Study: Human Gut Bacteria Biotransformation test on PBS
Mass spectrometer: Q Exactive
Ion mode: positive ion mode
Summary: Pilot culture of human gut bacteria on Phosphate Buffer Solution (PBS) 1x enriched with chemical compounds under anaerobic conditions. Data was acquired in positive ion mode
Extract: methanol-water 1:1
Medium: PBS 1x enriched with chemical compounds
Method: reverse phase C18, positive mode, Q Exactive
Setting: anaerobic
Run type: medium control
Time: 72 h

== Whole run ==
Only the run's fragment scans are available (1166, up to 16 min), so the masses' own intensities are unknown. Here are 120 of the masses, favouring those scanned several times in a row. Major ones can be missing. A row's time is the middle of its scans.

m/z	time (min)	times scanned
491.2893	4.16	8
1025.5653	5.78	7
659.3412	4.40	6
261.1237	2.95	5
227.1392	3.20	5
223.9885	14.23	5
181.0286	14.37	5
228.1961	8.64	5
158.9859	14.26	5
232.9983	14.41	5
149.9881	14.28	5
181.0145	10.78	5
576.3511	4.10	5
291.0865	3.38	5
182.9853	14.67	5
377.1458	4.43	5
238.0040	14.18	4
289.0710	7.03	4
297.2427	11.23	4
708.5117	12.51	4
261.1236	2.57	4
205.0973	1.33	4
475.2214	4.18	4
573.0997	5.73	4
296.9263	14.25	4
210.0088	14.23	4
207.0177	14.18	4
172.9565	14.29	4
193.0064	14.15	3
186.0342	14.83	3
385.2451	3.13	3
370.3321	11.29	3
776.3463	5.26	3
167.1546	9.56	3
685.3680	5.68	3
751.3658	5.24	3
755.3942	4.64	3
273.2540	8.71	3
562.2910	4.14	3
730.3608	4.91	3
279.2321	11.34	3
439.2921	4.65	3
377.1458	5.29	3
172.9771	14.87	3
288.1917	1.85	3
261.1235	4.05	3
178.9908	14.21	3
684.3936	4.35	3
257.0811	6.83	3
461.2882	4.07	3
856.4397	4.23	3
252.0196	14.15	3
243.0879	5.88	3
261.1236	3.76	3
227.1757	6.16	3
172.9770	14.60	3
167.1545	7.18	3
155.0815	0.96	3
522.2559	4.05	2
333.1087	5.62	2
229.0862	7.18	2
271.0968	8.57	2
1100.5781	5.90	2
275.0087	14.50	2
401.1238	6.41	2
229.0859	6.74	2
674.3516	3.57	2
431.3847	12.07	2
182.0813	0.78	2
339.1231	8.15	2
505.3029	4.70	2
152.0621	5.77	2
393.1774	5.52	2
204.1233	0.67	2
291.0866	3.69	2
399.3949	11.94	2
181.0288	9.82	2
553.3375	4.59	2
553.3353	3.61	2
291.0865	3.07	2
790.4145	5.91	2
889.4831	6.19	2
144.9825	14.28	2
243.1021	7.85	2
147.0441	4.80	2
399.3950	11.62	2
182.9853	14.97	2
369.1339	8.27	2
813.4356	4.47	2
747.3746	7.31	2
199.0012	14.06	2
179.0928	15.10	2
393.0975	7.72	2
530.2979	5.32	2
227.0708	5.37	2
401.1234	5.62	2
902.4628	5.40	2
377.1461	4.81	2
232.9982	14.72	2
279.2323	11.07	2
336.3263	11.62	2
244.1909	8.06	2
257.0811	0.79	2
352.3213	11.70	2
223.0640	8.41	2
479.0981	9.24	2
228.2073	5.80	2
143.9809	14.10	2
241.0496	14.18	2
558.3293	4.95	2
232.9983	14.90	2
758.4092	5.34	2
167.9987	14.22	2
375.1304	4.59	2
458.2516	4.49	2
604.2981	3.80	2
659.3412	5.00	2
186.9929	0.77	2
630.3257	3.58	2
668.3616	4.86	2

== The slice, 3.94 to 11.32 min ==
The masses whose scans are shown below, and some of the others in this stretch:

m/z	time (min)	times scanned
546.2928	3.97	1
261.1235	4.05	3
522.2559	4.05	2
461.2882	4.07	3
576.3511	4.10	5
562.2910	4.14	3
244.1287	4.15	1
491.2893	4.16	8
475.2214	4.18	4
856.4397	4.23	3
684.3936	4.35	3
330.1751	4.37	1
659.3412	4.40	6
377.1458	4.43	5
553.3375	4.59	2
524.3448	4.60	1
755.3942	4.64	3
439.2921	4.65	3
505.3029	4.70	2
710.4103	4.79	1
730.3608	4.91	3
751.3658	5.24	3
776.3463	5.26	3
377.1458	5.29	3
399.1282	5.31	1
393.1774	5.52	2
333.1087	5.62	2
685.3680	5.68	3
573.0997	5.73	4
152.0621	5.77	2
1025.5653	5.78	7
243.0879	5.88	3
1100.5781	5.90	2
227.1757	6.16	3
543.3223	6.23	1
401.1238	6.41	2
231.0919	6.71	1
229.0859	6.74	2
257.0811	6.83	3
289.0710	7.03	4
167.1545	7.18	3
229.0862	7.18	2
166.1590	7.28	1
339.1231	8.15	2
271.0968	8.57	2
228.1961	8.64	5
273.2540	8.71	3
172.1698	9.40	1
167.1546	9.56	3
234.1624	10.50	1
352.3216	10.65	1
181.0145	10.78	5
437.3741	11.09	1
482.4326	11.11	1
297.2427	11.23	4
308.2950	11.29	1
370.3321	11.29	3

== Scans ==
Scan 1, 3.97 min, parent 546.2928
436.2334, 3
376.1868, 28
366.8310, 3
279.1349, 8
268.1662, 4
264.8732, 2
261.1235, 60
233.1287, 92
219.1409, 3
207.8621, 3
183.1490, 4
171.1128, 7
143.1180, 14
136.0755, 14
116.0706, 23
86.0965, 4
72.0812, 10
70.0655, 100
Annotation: [M+H]+ of C27H39N5O7; a weak lead is CC(N)C(=O)NC(C(=O)N1CCCC1C(=O)NC(Cc1ccc(O)cc1)C(=O)N1CCCC1C(=O)O)C(C)C or something close to it. Likely class: Polypeptides.
Fragment ions:
70.0655 = C4H8N+
72.0812 = C4H10N+
116.0706 = C5H10NO2+
136.0755 = C8H10NO+
143.1180 = C7H15N2O+
171.1128 = C8H15N2O2+
233.1287 = C13H17N2O2+
261.1235 = C14H17N2O3+
279.1349 = C14H19N2O4+
376.1868 = C19H26N3O5+

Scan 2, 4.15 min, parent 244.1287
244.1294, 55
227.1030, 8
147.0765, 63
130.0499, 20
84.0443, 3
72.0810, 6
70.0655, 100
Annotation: Likely Pro-Gln, NC(=O)CCC(NC(=O)C1CCCN1)C(=O)O or a close isomer (C10H17N3O4, [M+H]+). Likely class: Carboxylic acids and derivatives.
Fragment ions:
70.0655 = C4H8N+
72.0810 = C4H10N+
130.0499 = C5H8NO3+
147.0765 = C5H11N2O3+ (C5H7NO lost)
227.1030 = C10H15N2O4+ (NH3 lost)
244.1294 = C10H18N3O4+ (precursor)

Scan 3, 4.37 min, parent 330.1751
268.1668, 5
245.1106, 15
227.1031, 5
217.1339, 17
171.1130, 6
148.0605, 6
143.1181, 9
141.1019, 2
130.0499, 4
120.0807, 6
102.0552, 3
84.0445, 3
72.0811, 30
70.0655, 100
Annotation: Fragments with one fitting formula: 171.1130 C8H15N2O2+, 148.0605 C5H10NO4+, 143.1181 C7H15N2O+, 120.0807 C8H10N+, 72.0811 C4H10N+, 70.0655 C4H8N+. Often a marker: 70.0655 (proline immonium); isomers are possible.

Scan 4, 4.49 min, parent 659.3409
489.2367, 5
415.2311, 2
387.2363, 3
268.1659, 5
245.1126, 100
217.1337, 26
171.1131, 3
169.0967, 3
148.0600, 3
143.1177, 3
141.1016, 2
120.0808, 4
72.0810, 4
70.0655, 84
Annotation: Likely CC(NC(=O)C(N)C(C)C)C(=O)N1CCCC1C(=O)NC(Cc1ccccc1)C(=O)N1CCCC1C(=O)NC(CCC(=O)O)C(=O)O or a close isomer (C32H46N6O9, [M+H]+).
Fragment ions:
70.0655 = C4H8N+
120.0808 = C8H10N+
217.1337 = C13H17N2O+
245.1126 = C10H17N2O5+
268.1659 = C13H22N3O3+

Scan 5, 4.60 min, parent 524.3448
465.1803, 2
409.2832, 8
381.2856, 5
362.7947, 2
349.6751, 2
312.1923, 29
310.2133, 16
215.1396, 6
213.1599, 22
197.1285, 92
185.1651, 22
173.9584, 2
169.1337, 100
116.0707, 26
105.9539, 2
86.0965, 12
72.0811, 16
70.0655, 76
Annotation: [M+H]+ of C26H45N5O6; a weak lead is CC(C)CC(NC(=O)C(N)C(C)C)C(=O)N1CCCC1C(=O)NC(C(=O)N1CCCC1C(=O)O)C(C)C or something close to it. Likely class: Polypeptides.
Fragment ions:
70.0655 = C4H8N+
72.0811 = C4H10N+
86.0965 = C5H12N+
116.0707 = C5H10NO2+
169.1337 = C9H17N2O+
185.1651 = C10H21N2O+
197.1285 = C10H17N2O2+
213.1599 = C11H21N2O2+
215.1396 = C10H19N2O3+
310.2133 = C16H28N3O3+
312.1923 = C15H26N3O4+
381.2856 = C20H37N4O3+

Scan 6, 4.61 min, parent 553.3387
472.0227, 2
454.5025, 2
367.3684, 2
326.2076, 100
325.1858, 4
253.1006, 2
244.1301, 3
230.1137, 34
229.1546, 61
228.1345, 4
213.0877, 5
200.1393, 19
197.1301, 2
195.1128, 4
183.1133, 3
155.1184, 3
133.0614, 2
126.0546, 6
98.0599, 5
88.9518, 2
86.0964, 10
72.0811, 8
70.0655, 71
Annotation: Formula candidates: C31H45N4O5+ 0.20. Fragments with one fitting formula: 126.0546 C6H8NO2+, 98.0599 C5H8NO+, 86.0964 C5H12N+, 72.0811 C4H10N+, 70.0655 C4H8N+. Often a marker: 70.0655 (proline immonium); isomers are possible.

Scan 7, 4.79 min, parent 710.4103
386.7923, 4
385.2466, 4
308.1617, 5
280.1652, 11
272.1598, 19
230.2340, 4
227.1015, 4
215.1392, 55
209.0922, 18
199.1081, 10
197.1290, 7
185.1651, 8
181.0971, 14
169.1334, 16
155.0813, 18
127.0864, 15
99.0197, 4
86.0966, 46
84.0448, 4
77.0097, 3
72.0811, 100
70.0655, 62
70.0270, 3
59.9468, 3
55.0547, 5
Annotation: Likely CC(C)CC(NC(=O)C(NC(=O)C1CCCN1C(=O)C(N)CCC(=O)O)C(C)C)C(=O)NCC(=O)N1CCCC1C(=O)NC(C(=O)O)C(C)C or a close isomer (C33H55N7O10, [M+H]+).
Fragment ions:
55.0547 = C4H7+
70.0655 = C4H8N+
72.0811 = C4H10N+
84.0448 = C4H6NO+
86.0966 = C5H12N+
99.0197 = C3H3N2O2+
127.0864 = C6H11N2O+
155.0813 = C7H11N2O2+
169.1334 = C9H17N2O+
181.0971 = C9H13N2O2+
185.1651 = C10H21N2O+
197.1290 = C10H17N2O2+
199.1081 = C9H15N2O3+
209.0922 = C10H13N2O3+
215.1392 = C10H19N2O3+
272.1598 = C12H22N3O4+
280.1652 = C14H22N3O3+

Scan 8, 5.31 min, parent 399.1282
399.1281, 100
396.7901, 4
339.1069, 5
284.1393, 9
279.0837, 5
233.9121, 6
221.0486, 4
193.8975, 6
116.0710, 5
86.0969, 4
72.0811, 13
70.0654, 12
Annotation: Likely Riboflavin, Cc1cc2nc3c(=O)[nH]c(=O)nc-3n(CC(O)C(O)C(O)CO)c2cc1C (C17H20N4O6, [M+Na]+). Likely class: Pteridines and derivatives. This ion alone may not settle the call.
Fragment ions:
70.0654 = C4H8N+
72.0811 = C4H10N+
86.0969 = C5H12N+
116.0710 = C5H10NO2+
279.0837 = C12H16NaO6+
284.1393 = C16H18N3O2+
339.1069 = C15H16N4NaO4+ (C2H4O2 lost)
399.1281 = C17H20N4NaO6+ (precursor)

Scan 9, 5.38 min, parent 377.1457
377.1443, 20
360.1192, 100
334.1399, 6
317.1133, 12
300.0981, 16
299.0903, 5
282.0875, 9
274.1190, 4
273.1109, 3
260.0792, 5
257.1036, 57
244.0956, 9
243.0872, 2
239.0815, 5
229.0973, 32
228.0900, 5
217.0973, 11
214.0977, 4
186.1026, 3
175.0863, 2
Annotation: Elutes with scan 8, and the two masses fit one molecule, C17H20N4O6, as [M+Na]+ there and [M+H]+ here. Likely Riboflavin, Cc1cc2nc3c(=O)[nH]c(=O)nc-3n(CC(O)C(O)C(O)CO)c2cc1C (C17H20N4O6, [M+H]+).
Ranked candidates for C17H20N4O6 [M+H]+:
83% Riboflavin, Cc1cc2nc3c(=O)[nH]c(=O)nc-3n(CC(O)C(O)C(O)CO)c2cc1C
17% not listed
Fragment ions:
217.0973 = C12H13N2O2+
229.0973 = C13H13N2O2+
239.0815 = C14H11N2O2+
257.1036 = C13H13N4O2+
282.0875 = C15H12N3O3+
300.0981 = C15H14N3O4+ (C2H7NO2 lost)
317.1133 = C16H17N2O5+ (CH4N2O lost)
334.1399 = C16H20N3O5+ (HNCO lost)
360.1192 = C17H18N3O6+ (NH3 lost)
377.1443 = C17H21N4O6+ (precursor)

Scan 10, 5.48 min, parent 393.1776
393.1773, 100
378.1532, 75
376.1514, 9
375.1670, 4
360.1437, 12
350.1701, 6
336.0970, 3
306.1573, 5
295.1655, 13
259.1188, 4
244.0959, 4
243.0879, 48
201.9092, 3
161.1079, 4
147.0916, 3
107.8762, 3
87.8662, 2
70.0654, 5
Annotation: Likely Cc1cc2c(cc1C)N(CC(O)C(O)C(O)CO)c1[nH]c(=O)[nH]c(=O)c1N2C (C18H24N4O6, [M+H]+).
Ranked candidates for C18H24N4O6 [M+H]+:
72% Cc1cc2c(cc1C)N(CC(O)C(O)C(O)CO)c1[nH]c(=O)[nH]c(=O)c1N2C
28% not listed
Fragment ions:
70.0654 = C4H8N+
147.0916 = C9H11N2+
161.1079 = C10H13N2+
243.0879 = C12H11N4O2+
295.1655 = C15H23N2O4+ (C3H2N2O2 lost)
360.1437 = C17H20N4O5+•
375.1670 = C18H23N4O5+ (H2O lost)
376.1514 = C18H22N3O6+ (NH3 lost)
378.1532 = C17H22N4O6+•
393.1773 = C18H25N4O6+ (precursor)

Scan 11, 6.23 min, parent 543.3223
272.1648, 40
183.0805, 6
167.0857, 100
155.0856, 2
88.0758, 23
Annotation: Ion formula probably C34H43N2O4+. Likely class: Benzene and substituted derivatives.
Fragment ions:
88.0758 = C4H10NO+
167.0857 = C13H11+
183.0805 = C13H11O+
272.1648 = C17H22NO2+

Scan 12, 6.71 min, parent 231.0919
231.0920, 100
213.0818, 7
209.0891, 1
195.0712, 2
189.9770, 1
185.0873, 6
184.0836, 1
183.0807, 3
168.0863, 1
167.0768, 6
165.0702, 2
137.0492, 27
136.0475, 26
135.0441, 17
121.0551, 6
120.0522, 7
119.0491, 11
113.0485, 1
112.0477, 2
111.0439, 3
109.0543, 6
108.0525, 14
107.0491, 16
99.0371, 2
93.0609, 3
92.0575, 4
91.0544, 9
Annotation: Losses from the precursor: H2O to 213.0818, CH2O2 to 185.0873, CH2O2 + H2O to 167.0768. Fragments with one fitting formula: 91.0544 C7H7+. Often a marker: 91.0544 (benzyl or tropylium); isomers are possible.

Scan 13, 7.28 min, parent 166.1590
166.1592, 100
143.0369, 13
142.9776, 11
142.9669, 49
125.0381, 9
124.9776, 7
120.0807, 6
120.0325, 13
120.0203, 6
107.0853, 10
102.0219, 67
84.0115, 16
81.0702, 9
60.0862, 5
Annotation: Composition C11H20N+; not identified further. May be an in-source fragment. Much of the strong signal is not assigned to this ion.

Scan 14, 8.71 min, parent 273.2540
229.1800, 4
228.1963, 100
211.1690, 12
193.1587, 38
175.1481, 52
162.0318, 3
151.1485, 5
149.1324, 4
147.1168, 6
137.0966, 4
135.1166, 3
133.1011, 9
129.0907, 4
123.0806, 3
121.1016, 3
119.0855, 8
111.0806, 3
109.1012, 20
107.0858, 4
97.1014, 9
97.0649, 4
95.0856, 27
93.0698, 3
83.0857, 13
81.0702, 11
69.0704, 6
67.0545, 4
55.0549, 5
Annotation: Formula candidates: C15H33N2O2+ 0.31. Losses from the precursor: C2H7N to 228.1963. Fragments with one fitting formula: 151.1485 C11H19+, 109.1012 C8H13+, 97.1014 C7H13+, 95.0856 C7H11+, 83.0857 C6H11+, 81.0702 C6H9+, 69.0704 C5H9+.

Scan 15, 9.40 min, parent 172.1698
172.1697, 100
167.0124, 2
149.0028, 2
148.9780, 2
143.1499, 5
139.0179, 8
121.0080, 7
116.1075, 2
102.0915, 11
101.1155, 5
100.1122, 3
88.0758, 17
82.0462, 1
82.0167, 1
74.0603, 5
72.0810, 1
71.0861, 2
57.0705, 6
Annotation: Tentatively Decanamide, CCCCCCCCCC(N)=O (C10H21NO, [M+H]+).
Ranked candidates for C10H21NO [M+H]+:
57% Decanamide, CCCCCCCCCC(N)=O
43% not listed
Fragment ions:
57.0705 = C4H9+
71.0861 = C5H11+
72.0810 = C4H10N+
74.0603 = C3H8NO+ (C7H14 lost)
88.0758 = C4H10NO+ (C6H12 lost)
100.1122 = C6H14N+ (C4H8O lost)
102.0915 = C5H12NO+ (C5H10 lost)
116.1075 = C6H14NO+ (C4H8 lost)
172.1697 = C10H22NO+ (precursor)

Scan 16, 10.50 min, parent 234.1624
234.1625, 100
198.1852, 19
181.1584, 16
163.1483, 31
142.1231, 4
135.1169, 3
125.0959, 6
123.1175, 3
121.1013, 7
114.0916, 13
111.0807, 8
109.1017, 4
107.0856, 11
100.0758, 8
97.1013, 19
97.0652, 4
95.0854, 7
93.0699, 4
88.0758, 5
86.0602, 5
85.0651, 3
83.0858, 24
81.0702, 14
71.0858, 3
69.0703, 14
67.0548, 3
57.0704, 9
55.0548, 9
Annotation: Ion formula probably C12H25ClNO+.
Fragment ions:
55.0548 = C4H7+
57.0704 = C4H9+
67.0548 = C5H7+
69.0703 = C5H9+
71.0858 = C5H11+
81.0702 = C6H9+
83.0858 = C6H11+
85.0651 = C5H9O+
86.0602 = C4H8NO+
88.0758 = C4H10NO+
93.0699 = C7H9+
95.0854 = C7H11+
97.0652 = C6H9O+
97.1013 = C7H13+
100.0758 = C5H10NO+
107.0856 = C8H11+
109.1017 = C8H13+
111.0807 = C7H11O+
114.0916 = C6H12NO+
121.1013 = C9H13+
123.1175 = C9H15+
125.0959 = C8H13O+
142.1231 = C8H16NO+ (C4H9Cl lost)
198.1852 = C12H24NO+ (HCl lost)
234.1625 = C12H25ClNO+ (precursor)

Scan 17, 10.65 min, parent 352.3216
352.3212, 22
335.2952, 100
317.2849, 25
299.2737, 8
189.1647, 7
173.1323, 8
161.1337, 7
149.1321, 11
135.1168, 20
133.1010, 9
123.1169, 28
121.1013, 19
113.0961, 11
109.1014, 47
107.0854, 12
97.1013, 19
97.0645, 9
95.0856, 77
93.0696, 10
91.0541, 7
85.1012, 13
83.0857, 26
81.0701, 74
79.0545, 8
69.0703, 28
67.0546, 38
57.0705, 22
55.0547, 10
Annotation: A weak lead: FA 22:3, C22H38O2, [M+NH4]+.
Fragment ions:
55.0547 = C4H7+
57.0705 = C4H9+
67.0546 = C5H7+
69.0703 = C5H9+
79.0545 = C6H7+
81.0701 = C6H9+
83.0857 = C6H11+
85.1012 = C6H13+
91.0541 = C7H7+
93.0696 = C7H9+
95.0856 = C7H11+
97.0645 = C6H9O+
97.1013 = C7H13+
107.0854 = C8H11+
109.1014 = C8H13+
113.0961 = C7H13O+
121.1013 = C9H13+
123.1169 = C9H15+
133.1010 = C10H13+
135.1168 = C10H15+
149.1321 = C11H17+
173.1323 = C13H17+
189.1647 = C14H21+
299.2737 = C22H35+ (2 H2O + NH3 lost)
317.2849 = C22H37O+ (H2O + NH3 lost)
335.2952 = C22H39O2+ (NH3 lost)
352.3212 = C22H42NO2+ (precursor)

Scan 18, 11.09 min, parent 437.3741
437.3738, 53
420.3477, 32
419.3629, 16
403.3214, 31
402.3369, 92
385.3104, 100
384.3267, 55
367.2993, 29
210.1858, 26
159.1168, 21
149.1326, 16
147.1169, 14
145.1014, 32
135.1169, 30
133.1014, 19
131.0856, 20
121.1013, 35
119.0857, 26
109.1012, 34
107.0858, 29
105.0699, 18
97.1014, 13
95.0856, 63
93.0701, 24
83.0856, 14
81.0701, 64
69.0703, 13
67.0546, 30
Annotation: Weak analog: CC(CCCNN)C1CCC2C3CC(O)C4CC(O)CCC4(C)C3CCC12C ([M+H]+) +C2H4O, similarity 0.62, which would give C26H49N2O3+. Formula candidates: C26H49N2O3+ 0.97. Top candidate: [M+H]+ of C26H48N2O3. Assuming C26H49N2O3+: assigned ions: 420.3477 C26H46NO3+, 419.3629 C26H47N2O2+, 402.3369 C26H44NO2+, 384.3267 C26H42NO+, 210.1858 C13H24NO+, 159.1168 C12H15+, 149.1326 C11H17+, 147.1169 C11H15+, 145.1014 C11H13+, 135.1169 C10H15+, 133.1014 C10H13+, 131.0856 C10H11+, 121.1013 C9H13+, 119.0857 C9H11+, 109.1012 C8H13+, 107.0858 C8H11+, 105.0699 C8H9+, 97.1014 C7H13+, 95.0856 C7H11+, 93.0701 C7H9+, 83.0856 C6H11+, 81.0701 C6H9+, 69.0703 C5H9+, 67.0546 C5H7+. Losses from the precursor: NH3 to 420.3477, H2O to 419.3629, H2O + NH3 to 402.3369.

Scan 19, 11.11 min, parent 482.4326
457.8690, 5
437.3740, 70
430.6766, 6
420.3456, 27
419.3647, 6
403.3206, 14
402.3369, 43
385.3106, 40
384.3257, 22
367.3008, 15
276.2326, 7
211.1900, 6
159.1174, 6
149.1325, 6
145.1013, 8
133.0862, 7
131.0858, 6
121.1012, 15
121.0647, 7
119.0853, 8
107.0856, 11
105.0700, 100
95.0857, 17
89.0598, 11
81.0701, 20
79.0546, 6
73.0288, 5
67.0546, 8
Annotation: Losses from the precursor: C2H7N to 437.3740. Fragments with one fitting formula: 149.1325 C11H17+, 145.1013 C11H13+, 133.0862 C6H13O3+, 131.0858 C10H11+, 121.1012 C9H13+, 121.0647 C8H9O+, 119.0853 C9H11+, 107.0856 C8H11+, 105.0700 C8H9+, 95.0857 C7H11+, 89.0598 C4H9O2+, 81.0701 C6H9+, 79.0546 C6H7+, 67.0546 C5H7+.

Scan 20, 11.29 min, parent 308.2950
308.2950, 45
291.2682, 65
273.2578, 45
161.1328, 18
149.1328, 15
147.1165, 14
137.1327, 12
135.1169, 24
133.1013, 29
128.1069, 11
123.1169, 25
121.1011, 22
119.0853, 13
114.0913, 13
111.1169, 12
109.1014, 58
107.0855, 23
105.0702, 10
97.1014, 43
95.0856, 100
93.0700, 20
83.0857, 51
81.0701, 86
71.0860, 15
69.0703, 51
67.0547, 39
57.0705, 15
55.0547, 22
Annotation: C20H38NO+; most likely C20H37NO as [M+H]+. No structure assigned.
Fragment ions:
55.0547 = C4H7+
57.0705 = C4H9+
67.0547 = C5H7+
69.0703 = C5H9+
71.0860 = C5H11+
81.0701 = C6H9+
83.0857 = C6H11+
93.0700 = C7H9+
95.0856 = C7H11+
97.1014 = C7H13+
105.0702 = C8H9+
107.0855 = C8H11+
109.1014 = C8H13+
111.1169 = C8H15+
114.0913 = C6H12NO+
119.0853 = C9H11+
121.1011 = C9H13+
123.1169 = C9H15+
128.1069 = C7H14NO+
133.1013 = C10H13+
135.1169 = C10H15+
137.1327 = C10H17+
147.1165 = C11H15+
149.1328 = C11H17+
161.1328 = C12H17+
273.2578 = C20H33+ (H2O + NH3 lost)
291.2682 = C20H35O+ (NH3 lost)
308.2950 = C20H38NO+ (precursor)

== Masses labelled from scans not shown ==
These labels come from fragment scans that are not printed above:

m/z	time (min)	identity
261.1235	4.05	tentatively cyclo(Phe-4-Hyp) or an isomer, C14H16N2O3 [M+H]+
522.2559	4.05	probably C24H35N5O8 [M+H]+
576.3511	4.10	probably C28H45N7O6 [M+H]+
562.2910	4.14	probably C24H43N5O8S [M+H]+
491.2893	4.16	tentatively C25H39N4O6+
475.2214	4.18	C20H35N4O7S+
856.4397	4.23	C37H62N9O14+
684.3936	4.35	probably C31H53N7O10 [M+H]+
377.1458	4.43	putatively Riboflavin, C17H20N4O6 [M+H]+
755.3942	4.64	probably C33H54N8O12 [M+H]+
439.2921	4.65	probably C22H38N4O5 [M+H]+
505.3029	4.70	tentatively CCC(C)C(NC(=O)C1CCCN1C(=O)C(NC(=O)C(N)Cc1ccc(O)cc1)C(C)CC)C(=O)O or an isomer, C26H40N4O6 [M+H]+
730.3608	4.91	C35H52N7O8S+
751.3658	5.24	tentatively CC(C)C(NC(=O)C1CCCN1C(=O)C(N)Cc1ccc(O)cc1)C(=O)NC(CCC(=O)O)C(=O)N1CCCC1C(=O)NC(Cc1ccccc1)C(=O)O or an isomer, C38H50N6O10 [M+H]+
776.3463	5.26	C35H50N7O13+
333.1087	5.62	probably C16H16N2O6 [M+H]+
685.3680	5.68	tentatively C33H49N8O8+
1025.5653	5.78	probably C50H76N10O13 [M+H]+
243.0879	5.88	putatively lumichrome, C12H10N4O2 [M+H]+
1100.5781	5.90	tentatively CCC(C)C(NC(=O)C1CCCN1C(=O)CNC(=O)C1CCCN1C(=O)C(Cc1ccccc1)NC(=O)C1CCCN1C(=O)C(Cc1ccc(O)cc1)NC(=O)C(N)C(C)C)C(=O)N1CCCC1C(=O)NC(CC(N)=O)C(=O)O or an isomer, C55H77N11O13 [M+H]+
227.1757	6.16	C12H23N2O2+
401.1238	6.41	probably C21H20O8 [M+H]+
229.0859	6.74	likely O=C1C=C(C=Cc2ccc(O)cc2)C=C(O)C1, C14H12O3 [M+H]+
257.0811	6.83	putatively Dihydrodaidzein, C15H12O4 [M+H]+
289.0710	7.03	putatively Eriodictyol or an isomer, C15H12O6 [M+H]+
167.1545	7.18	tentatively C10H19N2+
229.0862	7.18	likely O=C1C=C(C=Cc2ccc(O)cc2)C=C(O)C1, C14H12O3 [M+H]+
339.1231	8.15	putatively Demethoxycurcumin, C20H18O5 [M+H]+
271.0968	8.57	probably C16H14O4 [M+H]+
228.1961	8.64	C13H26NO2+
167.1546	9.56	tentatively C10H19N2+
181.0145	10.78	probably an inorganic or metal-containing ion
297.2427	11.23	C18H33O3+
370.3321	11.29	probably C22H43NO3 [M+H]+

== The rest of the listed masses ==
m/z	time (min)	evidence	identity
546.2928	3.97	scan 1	tentatively CC(N)C(=O)NC(C(=O)N1CCCC1C(=O)NC(Cc1ccc(O)cc1)C(=O)N1CCCC1C(=O)O)C(C)C or an isomer, C27H39N5O7 [M+H]+
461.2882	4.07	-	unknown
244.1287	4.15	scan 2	likely Pro-Gln or an isomer, C10H17N3O4 [M+H]+
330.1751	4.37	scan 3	unknown
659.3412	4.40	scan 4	likely CC(NC(=O)C(N)C(C)C)C(=O)N1CCCC1C(=O)NC(Cc1ccccc1)C(=O)N1CCCC1C(=O)NC(CCC(=O)O)C(=O)O or an isomer, C32H46N6O9 [M+H]+
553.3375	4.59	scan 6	unknown
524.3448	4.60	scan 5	tentatively CC(C)CC(NC(=O)C(N)C(C)C)C(=O)N1CCCC1C(=O)NC(C(=O)N1CCCC1C(=O)O)C(C)C or an isomer, C26H45N5O6 [M+H]+
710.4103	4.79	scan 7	likely CC(C)CC(NC(=O)C(NC(=O)C1CCCN1C(=O)C(N)CCC(=O)O)C(C)C)C(=O)NCC(=O)N1CCCC1C(=O)NC(C(=O)O)C(C)C or an isomer, C33H55N7O10 [M+H]+
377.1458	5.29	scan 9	likely Riboflavin, C17H20N4O6 [M+H]+
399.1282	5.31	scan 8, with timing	probably [M+Na]+ of the molecule that gives 377.1458 (likely Riboflavin)
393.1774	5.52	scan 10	likely Cc1cc2c(cc1C)N(CC(O)C(O)C(O)CO)c1[nH]c(=O)[nH]c(=O)c1N2C, C18H24N4O6 [M+H]+
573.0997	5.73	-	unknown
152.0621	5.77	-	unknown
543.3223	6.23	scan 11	tentatively C34H43N2O4+
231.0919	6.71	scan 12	unknown
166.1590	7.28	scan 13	probably C11H20N+ (the spectrum may be mixed)
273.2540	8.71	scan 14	unknown
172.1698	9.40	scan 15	tentatively Decanamide, C10H21NO [M+H]+
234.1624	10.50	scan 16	tentatively C12H25ClNO+
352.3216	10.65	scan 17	tentatively FA 22:3, C22H38O2 [M+NH4]+
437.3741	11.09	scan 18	unknown
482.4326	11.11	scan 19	unknown
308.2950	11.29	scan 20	probably C20H37NO [M+H]+

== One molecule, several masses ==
- At 5.29 min, 2 masses probably come from one molecule, likely Riboflavin (C17H20N4O6): 377.1458 [M+H]+ and 399.1282 [M+Na]+.